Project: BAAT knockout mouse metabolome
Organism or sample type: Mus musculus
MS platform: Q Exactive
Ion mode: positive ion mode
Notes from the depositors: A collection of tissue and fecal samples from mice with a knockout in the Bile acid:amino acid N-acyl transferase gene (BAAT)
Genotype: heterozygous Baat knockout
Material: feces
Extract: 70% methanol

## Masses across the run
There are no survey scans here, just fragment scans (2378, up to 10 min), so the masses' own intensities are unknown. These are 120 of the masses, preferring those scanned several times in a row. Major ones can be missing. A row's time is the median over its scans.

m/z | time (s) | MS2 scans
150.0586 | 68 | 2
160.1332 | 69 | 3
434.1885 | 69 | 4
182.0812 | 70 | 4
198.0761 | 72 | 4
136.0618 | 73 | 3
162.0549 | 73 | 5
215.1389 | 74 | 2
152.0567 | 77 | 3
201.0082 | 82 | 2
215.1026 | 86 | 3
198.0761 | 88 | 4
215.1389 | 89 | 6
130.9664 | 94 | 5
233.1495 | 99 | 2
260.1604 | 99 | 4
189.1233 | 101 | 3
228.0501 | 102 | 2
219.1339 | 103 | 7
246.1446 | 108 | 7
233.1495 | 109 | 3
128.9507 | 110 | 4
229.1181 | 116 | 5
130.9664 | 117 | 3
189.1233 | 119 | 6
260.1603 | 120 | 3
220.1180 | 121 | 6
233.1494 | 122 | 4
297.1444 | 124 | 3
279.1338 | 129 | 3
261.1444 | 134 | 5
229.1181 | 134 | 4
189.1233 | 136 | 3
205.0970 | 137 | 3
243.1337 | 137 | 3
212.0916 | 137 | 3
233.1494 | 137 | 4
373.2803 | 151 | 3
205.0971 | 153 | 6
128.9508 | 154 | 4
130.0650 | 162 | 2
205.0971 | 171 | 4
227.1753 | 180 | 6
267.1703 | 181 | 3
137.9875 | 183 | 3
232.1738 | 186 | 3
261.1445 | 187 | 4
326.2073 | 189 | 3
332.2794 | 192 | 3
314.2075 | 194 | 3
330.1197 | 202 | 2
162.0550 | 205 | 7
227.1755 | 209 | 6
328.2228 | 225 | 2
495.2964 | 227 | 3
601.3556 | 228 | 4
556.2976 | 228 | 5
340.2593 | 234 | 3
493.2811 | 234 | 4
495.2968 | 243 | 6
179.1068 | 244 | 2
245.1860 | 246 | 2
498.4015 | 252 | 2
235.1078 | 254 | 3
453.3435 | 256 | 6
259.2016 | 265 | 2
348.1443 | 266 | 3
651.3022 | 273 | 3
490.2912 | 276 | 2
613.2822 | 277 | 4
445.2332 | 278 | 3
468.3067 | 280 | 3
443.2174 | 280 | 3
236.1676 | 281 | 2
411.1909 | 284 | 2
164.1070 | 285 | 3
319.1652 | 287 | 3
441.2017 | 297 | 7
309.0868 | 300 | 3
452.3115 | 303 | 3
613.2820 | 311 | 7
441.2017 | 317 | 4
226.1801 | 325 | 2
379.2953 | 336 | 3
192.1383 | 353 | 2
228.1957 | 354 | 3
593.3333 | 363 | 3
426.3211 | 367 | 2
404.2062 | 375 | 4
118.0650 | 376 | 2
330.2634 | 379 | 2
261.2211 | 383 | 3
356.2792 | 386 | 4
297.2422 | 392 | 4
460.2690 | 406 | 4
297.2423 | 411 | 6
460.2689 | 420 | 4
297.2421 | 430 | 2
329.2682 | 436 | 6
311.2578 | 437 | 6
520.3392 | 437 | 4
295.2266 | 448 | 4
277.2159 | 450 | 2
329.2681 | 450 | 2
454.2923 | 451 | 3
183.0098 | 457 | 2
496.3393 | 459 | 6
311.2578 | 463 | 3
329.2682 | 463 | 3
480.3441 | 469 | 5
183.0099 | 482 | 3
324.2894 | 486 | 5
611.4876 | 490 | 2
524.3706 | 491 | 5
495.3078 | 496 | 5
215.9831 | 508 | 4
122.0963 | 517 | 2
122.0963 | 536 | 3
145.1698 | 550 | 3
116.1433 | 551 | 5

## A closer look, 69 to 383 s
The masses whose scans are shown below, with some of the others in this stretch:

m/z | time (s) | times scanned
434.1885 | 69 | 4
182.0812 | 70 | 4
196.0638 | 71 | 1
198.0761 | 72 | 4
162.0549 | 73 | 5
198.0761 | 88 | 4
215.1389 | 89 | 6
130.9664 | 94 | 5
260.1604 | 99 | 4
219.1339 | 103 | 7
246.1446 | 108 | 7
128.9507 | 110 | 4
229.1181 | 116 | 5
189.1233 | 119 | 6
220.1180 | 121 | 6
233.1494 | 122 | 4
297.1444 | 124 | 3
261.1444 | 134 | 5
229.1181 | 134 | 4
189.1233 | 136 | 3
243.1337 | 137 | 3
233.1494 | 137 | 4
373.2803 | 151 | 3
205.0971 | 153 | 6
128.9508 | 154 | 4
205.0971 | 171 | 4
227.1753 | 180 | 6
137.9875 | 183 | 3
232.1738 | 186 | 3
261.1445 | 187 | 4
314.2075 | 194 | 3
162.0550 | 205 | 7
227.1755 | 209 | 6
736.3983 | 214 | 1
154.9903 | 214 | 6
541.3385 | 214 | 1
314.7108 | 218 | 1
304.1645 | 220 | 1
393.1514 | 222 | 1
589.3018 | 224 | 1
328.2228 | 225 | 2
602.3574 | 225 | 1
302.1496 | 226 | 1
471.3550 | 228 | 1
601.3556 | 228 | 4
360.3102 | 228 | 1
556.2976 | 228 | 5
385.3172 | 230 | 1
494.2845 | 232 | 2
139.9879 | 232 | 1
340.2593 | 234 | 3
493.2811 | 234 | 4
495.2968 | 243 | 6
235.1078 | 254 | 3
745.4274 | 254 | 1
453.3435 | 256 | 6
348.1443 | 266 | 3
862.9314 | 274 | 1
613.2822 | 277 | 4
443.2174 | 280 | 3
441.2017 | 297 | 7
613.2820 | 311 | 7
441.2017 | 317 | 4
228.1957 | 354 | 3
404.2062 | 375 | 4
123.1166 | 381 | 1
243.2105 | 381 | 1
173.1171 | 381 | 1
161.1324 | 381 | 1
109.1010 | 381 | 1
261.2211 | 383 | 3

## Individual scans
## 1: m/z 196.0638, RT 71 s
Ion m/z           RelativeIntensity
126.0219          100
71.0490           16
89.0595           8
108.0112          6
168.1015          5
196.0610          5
C6H14NO4S+; most likely C6H13NO4S as [M+H]+. No structure assigned. A better scan would help confirm this. Confidence 0.90.
Possible structures for C6H13NO4S [M+H]+ (probability): 2-(butanoylamino)ethanesulfonic acid, CCCC(=O)NCCS(=O)(=O)O (in silico), p=0.17; not listed, p=0.83
Fragment ions: 126.0219 C2H8NO3S+ loss of C4H6O; 108.0112 C2H6NO2S+ loss of C4H8O2; 89.0595 C4H9O2+ loss of C2H5NO2S; 71.0490 C4H7O+ loss of C2H7NO3S

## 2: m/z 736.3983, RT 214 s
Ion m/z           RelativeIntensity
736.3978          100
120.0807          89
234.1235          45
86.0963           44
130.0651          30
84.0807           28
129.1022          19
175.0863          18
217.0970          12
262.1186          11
C33H54N9O10+; most likely C33H53N9O10 as [M+H]+. No structure assigned. Confidence 0.87. Class: Polypeptides.
Possible structures for C33H53N9O10 [M+H]+ (probability): CC(C)CC(NC(=O)C(Cc1ccccc1)NC(=O)C(N)CC(N)=O)C(=O)NC(C)C(=O)NCC(=O)NC(CO)C(=O)NC(CCCCN)C(=O)O (in silico), p=0.16; not listed, p=0.84
Fragment ions: 736.3978 C33H54N9O10+ precursor; 262.1186 C13H16N3O3+; 234.1235 C12H16N3O2+; 217.0970 C12H13N2O2+; 175.0863 C10H11N2O+; 130.0651 C9H8N+; 129.1022 C6H13N2O+; 120.0807 C8H10N+; 86.0963 C5H12N+; 84.0807 C5H10N+

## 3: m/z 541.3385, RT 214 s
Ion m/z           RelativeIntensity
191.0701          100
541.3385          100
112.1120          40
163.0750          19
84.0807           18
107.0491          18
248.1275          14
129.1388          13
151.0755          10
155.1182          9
C30H45N4O5+; most likely C30H44N4O5 as [M+H]+. No structure assigned. Confidence 0.89.
Fragment ions: 541.3385 C30H45N4O5+ precursor; 248.1275 C14H18NO3+; 191.0701 C11H11O3+; 163.0750 C10H11O2+; 155.1182 C8H15N2O+; 151.0755 C9H11O2+; 129.1388 C7H17N2+; 112.1120 C7H14N+; 107.0491 C7H7O+; 84.0807 C5H10N+

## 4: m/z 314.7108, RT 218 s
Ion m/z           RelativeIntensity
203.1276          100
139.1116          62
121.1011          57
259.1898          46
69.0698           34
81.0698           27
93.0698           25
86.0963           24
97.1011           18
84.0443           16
By mass alone: 97.1011 C7H13+, 93.0698 C7H9+, 86.0963 C5H12N+, 84.0443 C4H6NO+, 81.0698 C6H9+, 69.0698 C5H9+.

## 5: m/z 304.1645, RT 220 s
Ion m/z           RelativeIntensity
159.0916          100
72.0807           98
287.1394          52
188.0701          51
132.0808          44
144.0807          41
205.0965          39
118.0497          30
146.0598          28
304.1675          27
Likely Val-trp, CC(C)C(N)C(=O)NC(Cc1c[nH]c2ccccc12)C(=O)O or a close isomer (C16H21N3O3, [M+H]+). Confidence 0.72. Class: Carboxylic acids and derivatives.
Fragment ions: 304.1675 C16H22N3O3+ precursor; 287.1394 C16H19N2O3+ loss of NH3; 205.0965 C11H13N2O2+ loss of C5H9NO; 188.0701 C11H10NO2+ loss of C5H12N2O; 159.0916 C10H11N2+ loss of C6H11NO3; 146.0598 C9H8NO+ loss of C7H14N2O2; 144.0807 C10H10N+ loss of C6H12N2O3; 132.0808 C9H10N+ loss of C7H12N2O3; 118.0497 C4H8NO3+ loss of C12H14N2; 72.0807 C4H10N+

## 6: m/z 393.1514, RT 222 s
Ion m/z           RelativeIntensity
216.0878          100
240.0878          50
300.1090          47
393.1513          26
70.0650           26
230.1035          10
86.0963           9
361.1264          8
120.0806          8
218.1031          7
[M+H]+ of C16H20N6O6; best candidate, uncertain: COC(=O)NC(C(=O)OC)C(O)Cc1c(C)nc2n(C)c3nc[nH]c3c(=O)n12. Confidence 0.67.
Possible structures for C16H20N6O6 [M+H]+ (probability): COC(=O)NC(C(=O)OC)C(O)Cc1c(C)nc2n(C)c3nc[nH]c3c(=O)n12, p=0.67; not listed, p=0.33
Fragment ions: 393.1513 C16H21N6O6+ precursor; 361.1264 C15H17N6O5+ loss of CH4O; 300.1090 C14H14N5O3+ loss of C2H7NO3; 240.0878 C12H10N5O+ loss of C4H11NO5; 230.1035 C11H12N5O+ loss of C5H9NO5; 216.0878 C10H10N5O+ loss of C6H11NO5; 120.0806 C8H10N+; 86.0963 C5H12N+; 70.0650 C4H8N+

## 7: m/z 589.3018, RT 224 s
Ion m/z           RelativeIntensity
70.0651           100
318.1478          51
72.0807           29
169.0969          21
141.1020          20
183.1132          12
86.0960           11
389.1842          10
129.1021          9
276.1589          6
Ion formula probably C33H41N4O6+. The call may need more than this one scan. Confidence 0.74.
Possible structures for C33H40N4O6 [M+H]+ (probability): CCC1=C(C)C(C=c2[nH]c(=Cc3[nH]c(CC4NC(=O)C(C)=C4CC)c(C)c3CCC(=O)O)c(CCC(=O)O)c2C)=NC1=O, p=0.27; not listed, p=0.73
Fragment ions: 389.1842 C21H27NO6+•; 318.1478 C21H20NO2+; 276.1589 C16H22NO3+; 183.1132 C9H15N2O2+; 169.0969 C8H13N2O2+; 141.1020 C7H13N2O+; 129.1021 C6H13N2O+; 86.0960 C5H12N+; 72.0807 C4H10N+; 70.0651 C4H8N+

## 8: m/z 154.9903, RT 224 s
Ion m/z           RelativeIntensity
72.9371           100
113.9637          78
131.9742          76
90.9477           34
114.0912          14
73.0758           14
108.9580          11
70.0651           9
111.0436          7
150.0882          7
Likely inorganic or metal-containing ion. Confidence 0.80.

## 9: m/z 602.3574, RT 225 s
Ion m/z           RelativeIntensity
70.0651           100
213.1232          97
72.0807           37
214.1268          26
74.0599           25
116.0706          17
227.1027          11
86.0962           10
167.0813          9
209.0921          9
Ion formula probably C27H49N6O9+. What was isolated is the M+1 isotope of that ion. Confidence 0.81.

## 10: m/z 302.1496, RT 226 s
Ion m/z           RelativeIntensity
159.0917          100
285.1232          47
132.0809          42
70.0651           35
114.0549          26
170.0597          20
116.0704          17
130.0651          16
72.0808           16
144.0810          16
Likely trp-pro, NC(Cc1c[nH]c2ccccc12)C(=O)N1CCCC1C(=O)O or a close isomer (C16H19N3O3, [M+H]+). Confidence 0.80. Class: Carboxylic acids and derivatives.
Fragment ions: 285.1232 C16H17N2O3+ loss of NH3; 170.0597 C11H8NO+ loss of C5H12N2O2; 159.0917 C10H11N2+ loss of C6H9NO3; 144.0810 C10H10N+ loss of C6H10N2O3; 132.0809 C9H10N+ loss of C7H10N2O3; 130.0651 C9H8N+ loss of C7H12N2O3; 116.0704 C5H10NO2+ loss of C11H10N2O; 114.0549 C5H8NO2+ loss of C11H12N2O; 72.0808 C4H10N+; 70.0651 C4H8N+

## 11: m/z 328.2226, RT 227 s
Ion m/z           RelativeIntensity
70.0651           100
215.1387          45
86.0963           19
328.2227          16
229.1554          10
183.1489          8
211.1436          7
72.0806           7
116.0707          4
C16H30N3O4+; most likely C16H29N3O4 as [M+H]+. No structure assigned. Confidence 0.99.
Possible structures for C16H29N3O4 [M+H]+ (probability): Ile-Pro-Val, CCC(C)C(N)C(=O)N1CCCC1C(=O)NC(C(=O)O)C(C)C, p=0.28; Leu-Pro-Val, CC(C)CC(N)C(=O)N1CCCC1C(=O)NC(C(=O)O)C(C)C, p=0.10; CCC(C)C(NC(=O)C1CCCN1C(=O)C(N)C(C)C)C(=O)O, p=0.03; not listed, p=0.59
Fragment ions: 328.2227 C16H30N3O4+ precursor; 229.1554 C11H21N2O3+ loss of C5H9NO; 215.1387 C10H19N2O3+ loss of C6H11NO; 211.1436 C11H19N2O2+ loss of C5H11NO2; 183.1489 C10H19N2O+ loss of C6H11NO3; 116.0707 C5H10NO2+; 86.0963 C5H12N+; 72.0806 C4H10N+; 70.0651 C4H8N+

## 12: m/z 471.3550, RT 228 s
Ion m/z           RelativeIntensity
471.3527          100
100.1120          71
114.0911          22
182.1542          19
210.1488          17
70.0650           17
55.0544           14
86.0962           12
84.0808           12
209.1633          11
[M+H]+ of C24H46N4O5; best candidate, uncertain: NCCCCCCNC(=O)CCCCC(=O)NCCCCCCNC(=O)CCCCC(=O)O. Confidence 0.62.
Possible structures for C24H46N4O5 [M+H]+ (probability): NCCCCCCNC(=O)CCCCC(=O)NCCCCCCNC(=O)CCCCC(=O)O, p=0.62; not listed, p=0.38
Fragment ions: 471.3527 C24H47N4O5+ precursor; 210.1488 C12H20NO2+; 182.1542 C11H20NO+; 114.0911 C6H12NO+; 100.1120 C6H14N+; 86.0962 C5H12N+; 84.0808 C5H10N+; 70.0650 C4H8N+; 55.0544 C4H7+

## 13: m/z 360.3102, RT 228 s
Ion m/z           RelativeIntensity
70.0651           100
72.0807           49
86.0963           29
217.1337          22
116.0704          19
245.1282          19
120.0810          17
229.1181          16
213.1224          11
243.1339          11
By mass alone: 120.0810 C8H10N+, 116.0704 C5H10NO2+, 86.0963 C5H12N+, 72.0807 C4H10N+, 70.0651 C4H8N+. Tentative formulas, best first: C20H42NO4+ 0.56.

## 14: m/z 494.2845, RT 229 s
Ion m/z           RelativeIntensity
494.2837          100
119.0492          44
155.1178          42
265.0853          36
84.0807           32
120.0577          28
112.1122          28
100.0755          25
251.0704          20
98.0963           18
C28H37N4O4+; most likely C28H36N4O4 as [M+H]+. No structure assigned. What was isolated is the M+1 isotope of that ion. Confidence 0.70.

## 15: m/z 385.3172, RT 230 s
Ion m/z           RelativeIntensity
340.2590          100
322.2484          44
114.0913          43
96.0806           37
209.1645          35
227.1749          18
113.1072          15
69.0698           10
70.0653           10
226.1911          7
Precursor loses C2H7N to 340.2590. Tentative formulas, best first: C20H41N4O3+ 0.79. Top candidate: [M+H]+ of C20H40N4O3. If C20H41N4O3+: fragment formulas: 340.2590 C18H34N3O3+, 322.2484 C18H32N3O2+, 227.1749 C12H23N2O2+, 226.1911 C12H24N3O+, 209.1645 C12H21N2O+, 114.0913 C6H12NO+, 113.1072 C6H13N2+, 96.0806 C6H10N+, 70.0653 C4H8N+, 69.0698 C5H9+.

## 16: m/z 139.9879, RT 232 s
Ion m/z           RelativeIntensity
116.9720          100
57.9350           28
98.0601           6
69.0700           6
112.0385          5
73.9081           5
Likely inorganic or metal-containing ion. A better scan would help confirm this. Confidence 0.78.

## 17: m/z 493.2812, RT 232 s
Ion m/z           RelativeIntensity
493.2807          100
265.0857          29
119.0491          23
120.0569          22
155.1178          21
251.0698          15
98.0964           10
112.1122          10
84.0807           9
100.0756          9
C28H37N4O4+; most likely C28H36N4O4 as [M+H]+. No structure assigned. Confidence 0.77.
Possible structures for C28H36N4O4 [M+H]+ (probability): O=C1C2c3cc(ccc3OC2c2ccc(O)cc2)C2CC(O)=NCCCN1CCCCNCCCN2, p=0.24; O=C1CC2NCCCNCCCCN(CCCN1)C(=O)C=Cc1ccc(O)c(c1)Oc1ccc2cc1, p=0.20; O=C1CC2NCCCNCCCCN(CCCN1)C(=O)C1c3c(cccc32)OC1c1ccc(O)cc1, p=0.06; O=C1CC2NCCCCNCCCN(CCCN1)C(=O)C1c3cc2ccc3OC1c1ccc(O)cc1, p=0.03; not listed, p=0.47
Fragment ions: 493.2807 C28H37N4O4+ precursor; 265.0857 C17H13O3+; 251.0698 C16H11O3+; 155.1178 C8H15N2O+; 120.0569 C8H8O+•; 119.0491 C8H7O+; 112.1122 C7H14N+; 100.0756 C5H10NO+; 98.0964 C6H12N+; 84.0807 C5H10N+

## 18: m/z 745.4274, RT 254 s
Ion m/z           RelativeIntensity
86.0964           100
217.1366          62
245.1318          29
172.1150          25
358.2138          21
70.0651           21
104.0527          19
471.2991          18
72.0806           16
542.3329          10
By mass alone: 86.0964 C5H12N+, 72.0806 C4H10N+, 70.0651 C4H8N+. Tentative formulas, best first: C41H65N2O6S2+ 0.16.

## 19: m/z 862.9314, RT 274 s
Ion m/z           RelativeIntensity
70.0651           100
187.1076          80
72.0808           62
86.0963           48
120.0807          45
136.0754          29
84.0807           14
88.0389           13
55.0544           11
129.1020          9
By mass alone: 136.0754 C8H10NO+, 129.1020 C6H13N2O+, 120.0807 C8H10N+, 88.0389 C3H6NO2+, 86.0963 C5H12N+, 84.0807 C5H10N+, 72.0808 C4H10N+, 70.0651 C4H8N+, 55.0544 C4H7+.

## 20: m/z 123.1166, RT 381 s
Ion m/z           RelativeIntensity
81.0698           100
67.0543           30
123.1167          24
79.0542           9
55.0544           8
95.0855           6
Composition C9H15+; not identified further. Confidence 1.00.
Fragment ions: 123.1167 C9H15+ precursor; 95.0855 C7H11+ loss of C2H4; 81.0698 C6H9+ loss of C3H6; 79.0542 C6H7+ loss of C3H8; 67.0543 C5H7+ loss of C4H8; 55.0544 C4H7+ loss of C5H8

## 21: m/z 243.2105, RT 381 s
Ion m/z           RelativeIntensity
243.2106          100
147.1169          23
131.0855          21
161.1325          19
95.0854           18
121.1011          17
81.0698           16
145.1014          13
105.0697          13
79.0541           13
Composition C18H27+; not identified further. Confidence 1.00.
Fragment ions: 243.2106 C18H27+ precursor; 161.1325 C12H17+ loss of C6H10; 147.1169 C11H15+ loss of C7H12; 145.1014 C11H13+ loss of C7H14; 131.0855 C10H11+ loss of C8H16; 121.1011 C9H13+ loss of C9H14; 105.0697 C8H9+ loss of C10H18; 95.0854 C7H11+ loss of C11H16; 81.0698 C6H9+ loss of C12H18; 79.0541 C6H7+ loss of C12H20

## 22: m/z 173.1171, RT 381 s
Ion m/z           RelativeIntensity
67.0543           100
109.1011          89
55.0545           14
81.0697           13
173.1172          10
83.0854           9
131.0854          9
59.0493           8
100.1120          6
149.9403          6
Composition C9H17O3+; not identified further. Confidence 1.00.
Fragment ions: 173.1172 C9H17O3+ precursor; 109.1011 C8H13+ loss of CH2O2 + H2O; 83.0854 C6H11+ loss of C3H6O3; 81.0697 C6H9+ loss of C3H8O3; 67.0543 C5H7+ loss of C4H10O3; 59.0493 C3H7O+ loss of C6H10O2; 55.0545 C4H7+ loss of C5H10O3

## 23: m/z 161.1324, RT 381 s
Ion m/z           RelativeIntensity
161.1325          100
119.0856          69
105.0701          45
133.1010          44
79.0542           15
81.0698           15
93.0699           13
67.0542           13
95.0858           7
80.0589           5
Composition C12H17+; not identified further. Confidence 1.00.
Fragment ions: 161.1325 C12H17+ precursor; 133.1010 C10H13+ loss of C2H4; 119.0856 C9H11+ loss of C3H6; 105.0701 C8H9+ loss of C4H8; 95.0858 C7H11+ loss of C5H6; 93.0699 C7H9+ loss of C5H8; 81.0698 C6H9+ loss of C6H8; 79.0542 C6H7+ loss of C6H10; 67.0542 C5H7+ loss of C7H10

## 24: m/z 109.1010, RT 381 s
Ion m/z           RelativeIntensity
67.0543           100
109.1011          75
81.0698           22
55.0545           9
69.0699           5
Composition C8H13+; not identified further. Confidence 1.00.
Fragment ions: 109.1011 C8H13+ precursor; 81.0698 C6H9+ loss of C2H4; 69.0699 C5H9+ loss of C3H4; 67.0543 C5H7+ loss of C3H6; 55.0545 C4H7+ loss of C4H6

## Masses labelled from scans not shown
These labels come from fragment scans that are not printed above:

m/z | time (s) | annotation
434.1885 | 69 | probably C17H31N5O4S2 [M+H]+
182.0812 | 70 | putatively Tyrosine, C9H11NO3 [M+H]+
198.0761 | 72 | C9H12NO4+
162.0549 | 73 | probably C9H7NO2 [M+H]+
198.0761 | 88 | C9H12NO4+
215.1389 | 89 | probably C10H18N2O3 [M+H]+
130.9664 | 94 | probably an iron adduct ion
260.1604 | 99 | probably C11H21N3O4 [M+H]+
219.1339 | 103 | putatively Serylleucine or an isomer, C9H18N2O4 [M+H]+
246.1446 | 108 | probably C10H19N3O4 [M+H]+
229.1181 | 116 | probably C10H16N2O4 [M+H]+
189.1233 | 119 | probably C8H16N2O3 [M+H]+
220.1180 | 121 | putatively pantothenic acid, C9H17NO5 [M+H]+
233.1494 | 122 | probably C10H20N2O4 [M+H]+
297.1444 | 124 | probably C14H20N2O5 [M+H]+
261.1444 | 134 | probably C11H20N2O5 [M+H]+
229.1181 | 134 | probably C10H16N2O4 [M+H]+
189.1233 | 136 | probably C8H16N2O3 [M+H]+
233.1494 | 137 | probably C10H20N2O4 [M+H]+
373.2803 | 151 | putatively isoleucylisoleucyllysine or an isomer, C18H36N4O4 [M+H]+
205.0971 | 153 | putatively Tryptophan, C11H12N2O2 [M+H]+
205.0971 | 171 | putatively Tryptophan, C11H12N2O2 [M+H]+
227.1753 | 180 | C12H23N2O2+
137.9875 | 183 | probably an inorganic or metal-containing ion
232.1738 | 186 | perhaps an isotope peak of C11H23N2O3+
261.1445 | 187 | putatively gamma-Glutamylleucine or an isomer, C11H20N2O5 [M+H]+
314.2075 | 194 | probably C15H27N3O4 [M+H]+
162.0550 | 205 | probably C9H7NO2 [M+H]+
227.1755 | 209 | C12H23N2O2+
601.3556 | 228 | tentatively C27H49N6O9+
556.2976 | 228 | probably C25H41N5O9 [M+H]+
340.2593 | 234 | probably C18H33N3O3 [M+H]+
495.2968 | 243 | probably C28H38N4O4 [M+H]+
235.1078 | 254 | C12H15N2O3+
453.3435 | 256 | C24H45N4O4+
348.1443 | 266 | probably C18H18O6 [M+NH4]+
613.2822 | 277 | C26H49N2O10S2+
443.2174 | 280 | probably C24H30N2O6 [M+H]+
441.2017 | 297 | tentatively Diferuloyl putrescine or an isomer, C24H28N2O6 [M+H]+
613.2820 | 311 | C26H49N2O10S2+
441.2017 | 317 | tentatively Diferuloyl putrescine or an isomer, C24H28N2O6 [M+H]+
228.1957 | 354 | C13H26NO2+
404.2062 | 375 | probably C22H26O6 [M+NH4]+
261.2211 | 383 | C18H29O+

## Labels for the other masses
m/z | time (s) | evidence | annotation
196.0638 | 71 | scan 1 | probably C6H13NO4S [M+H]+
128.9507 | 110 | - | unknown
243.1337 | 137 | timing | probably [M+H-H2O]+ of the molecule that gives 261.1444 (C11H20N2O5)
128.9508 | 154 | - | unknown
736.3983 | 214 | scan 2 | probably C33H53N9O10 [M+H]+
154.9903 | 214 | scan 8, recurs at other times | probably an inorganic or metal-containing ion (perhaps background, or a peak's tail)
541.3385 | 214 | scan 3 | probably C30H44N4O5 [M+H]+
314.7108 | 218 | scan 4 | unknown
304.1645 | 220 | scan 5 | likely Val-trp or an isomer, C16H21N3O3 [M+H]+
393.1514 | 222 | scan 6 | tentatively COC(=O)NC(C(=O)OC)C(O)Cc1c(C)nc2n(C)c3nc[nH]c3c(=O)n12, C16H20N6O6 [M+H]+
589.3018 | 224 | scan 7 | tentatively C33H41N4O6+
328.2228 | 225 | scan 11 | probably C16H29N3O4 [M+H]+
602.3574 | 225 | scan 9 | perhaps an isotope peak of C27H49N6O9+
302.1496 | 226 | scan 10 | likely trp-pro or an isomer, C16H19N3O3 [M+H]+
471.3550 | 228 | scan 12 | tentatively NCCCCCCNC(=O)CCCCC(=O)NCCCCCCNC(=O)CCCCC(=O)O, C24H46N4O5 [M+H]+, usually a lab contaminant
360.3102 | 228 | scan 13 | unknown
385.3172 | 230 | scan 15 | unknown
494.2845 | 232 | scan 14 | perhaps an isotope peak of C28H37N4O4+
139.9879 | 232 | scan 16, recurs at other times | probably an inorganic or metal-containing ion (perhaps background, or a peak's tail)
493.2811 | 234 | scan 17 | probably C28H36N4O4 [M+H]+
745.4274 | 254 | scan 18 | unknown
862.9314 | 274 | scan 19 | unknown
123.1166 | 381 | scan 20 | C9H15+
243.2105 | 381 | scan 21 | C18H27+
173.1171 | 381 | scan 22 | C9H17O3+
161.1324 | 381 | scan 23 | C12H17+
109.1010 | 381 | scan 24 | C8H13+

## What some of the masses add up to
- At 134 s, 2 masses probably come from one molecule, C11H20N2O5: 261.1444 [M+H]+ and 243.1337 [M+H-H2O]+.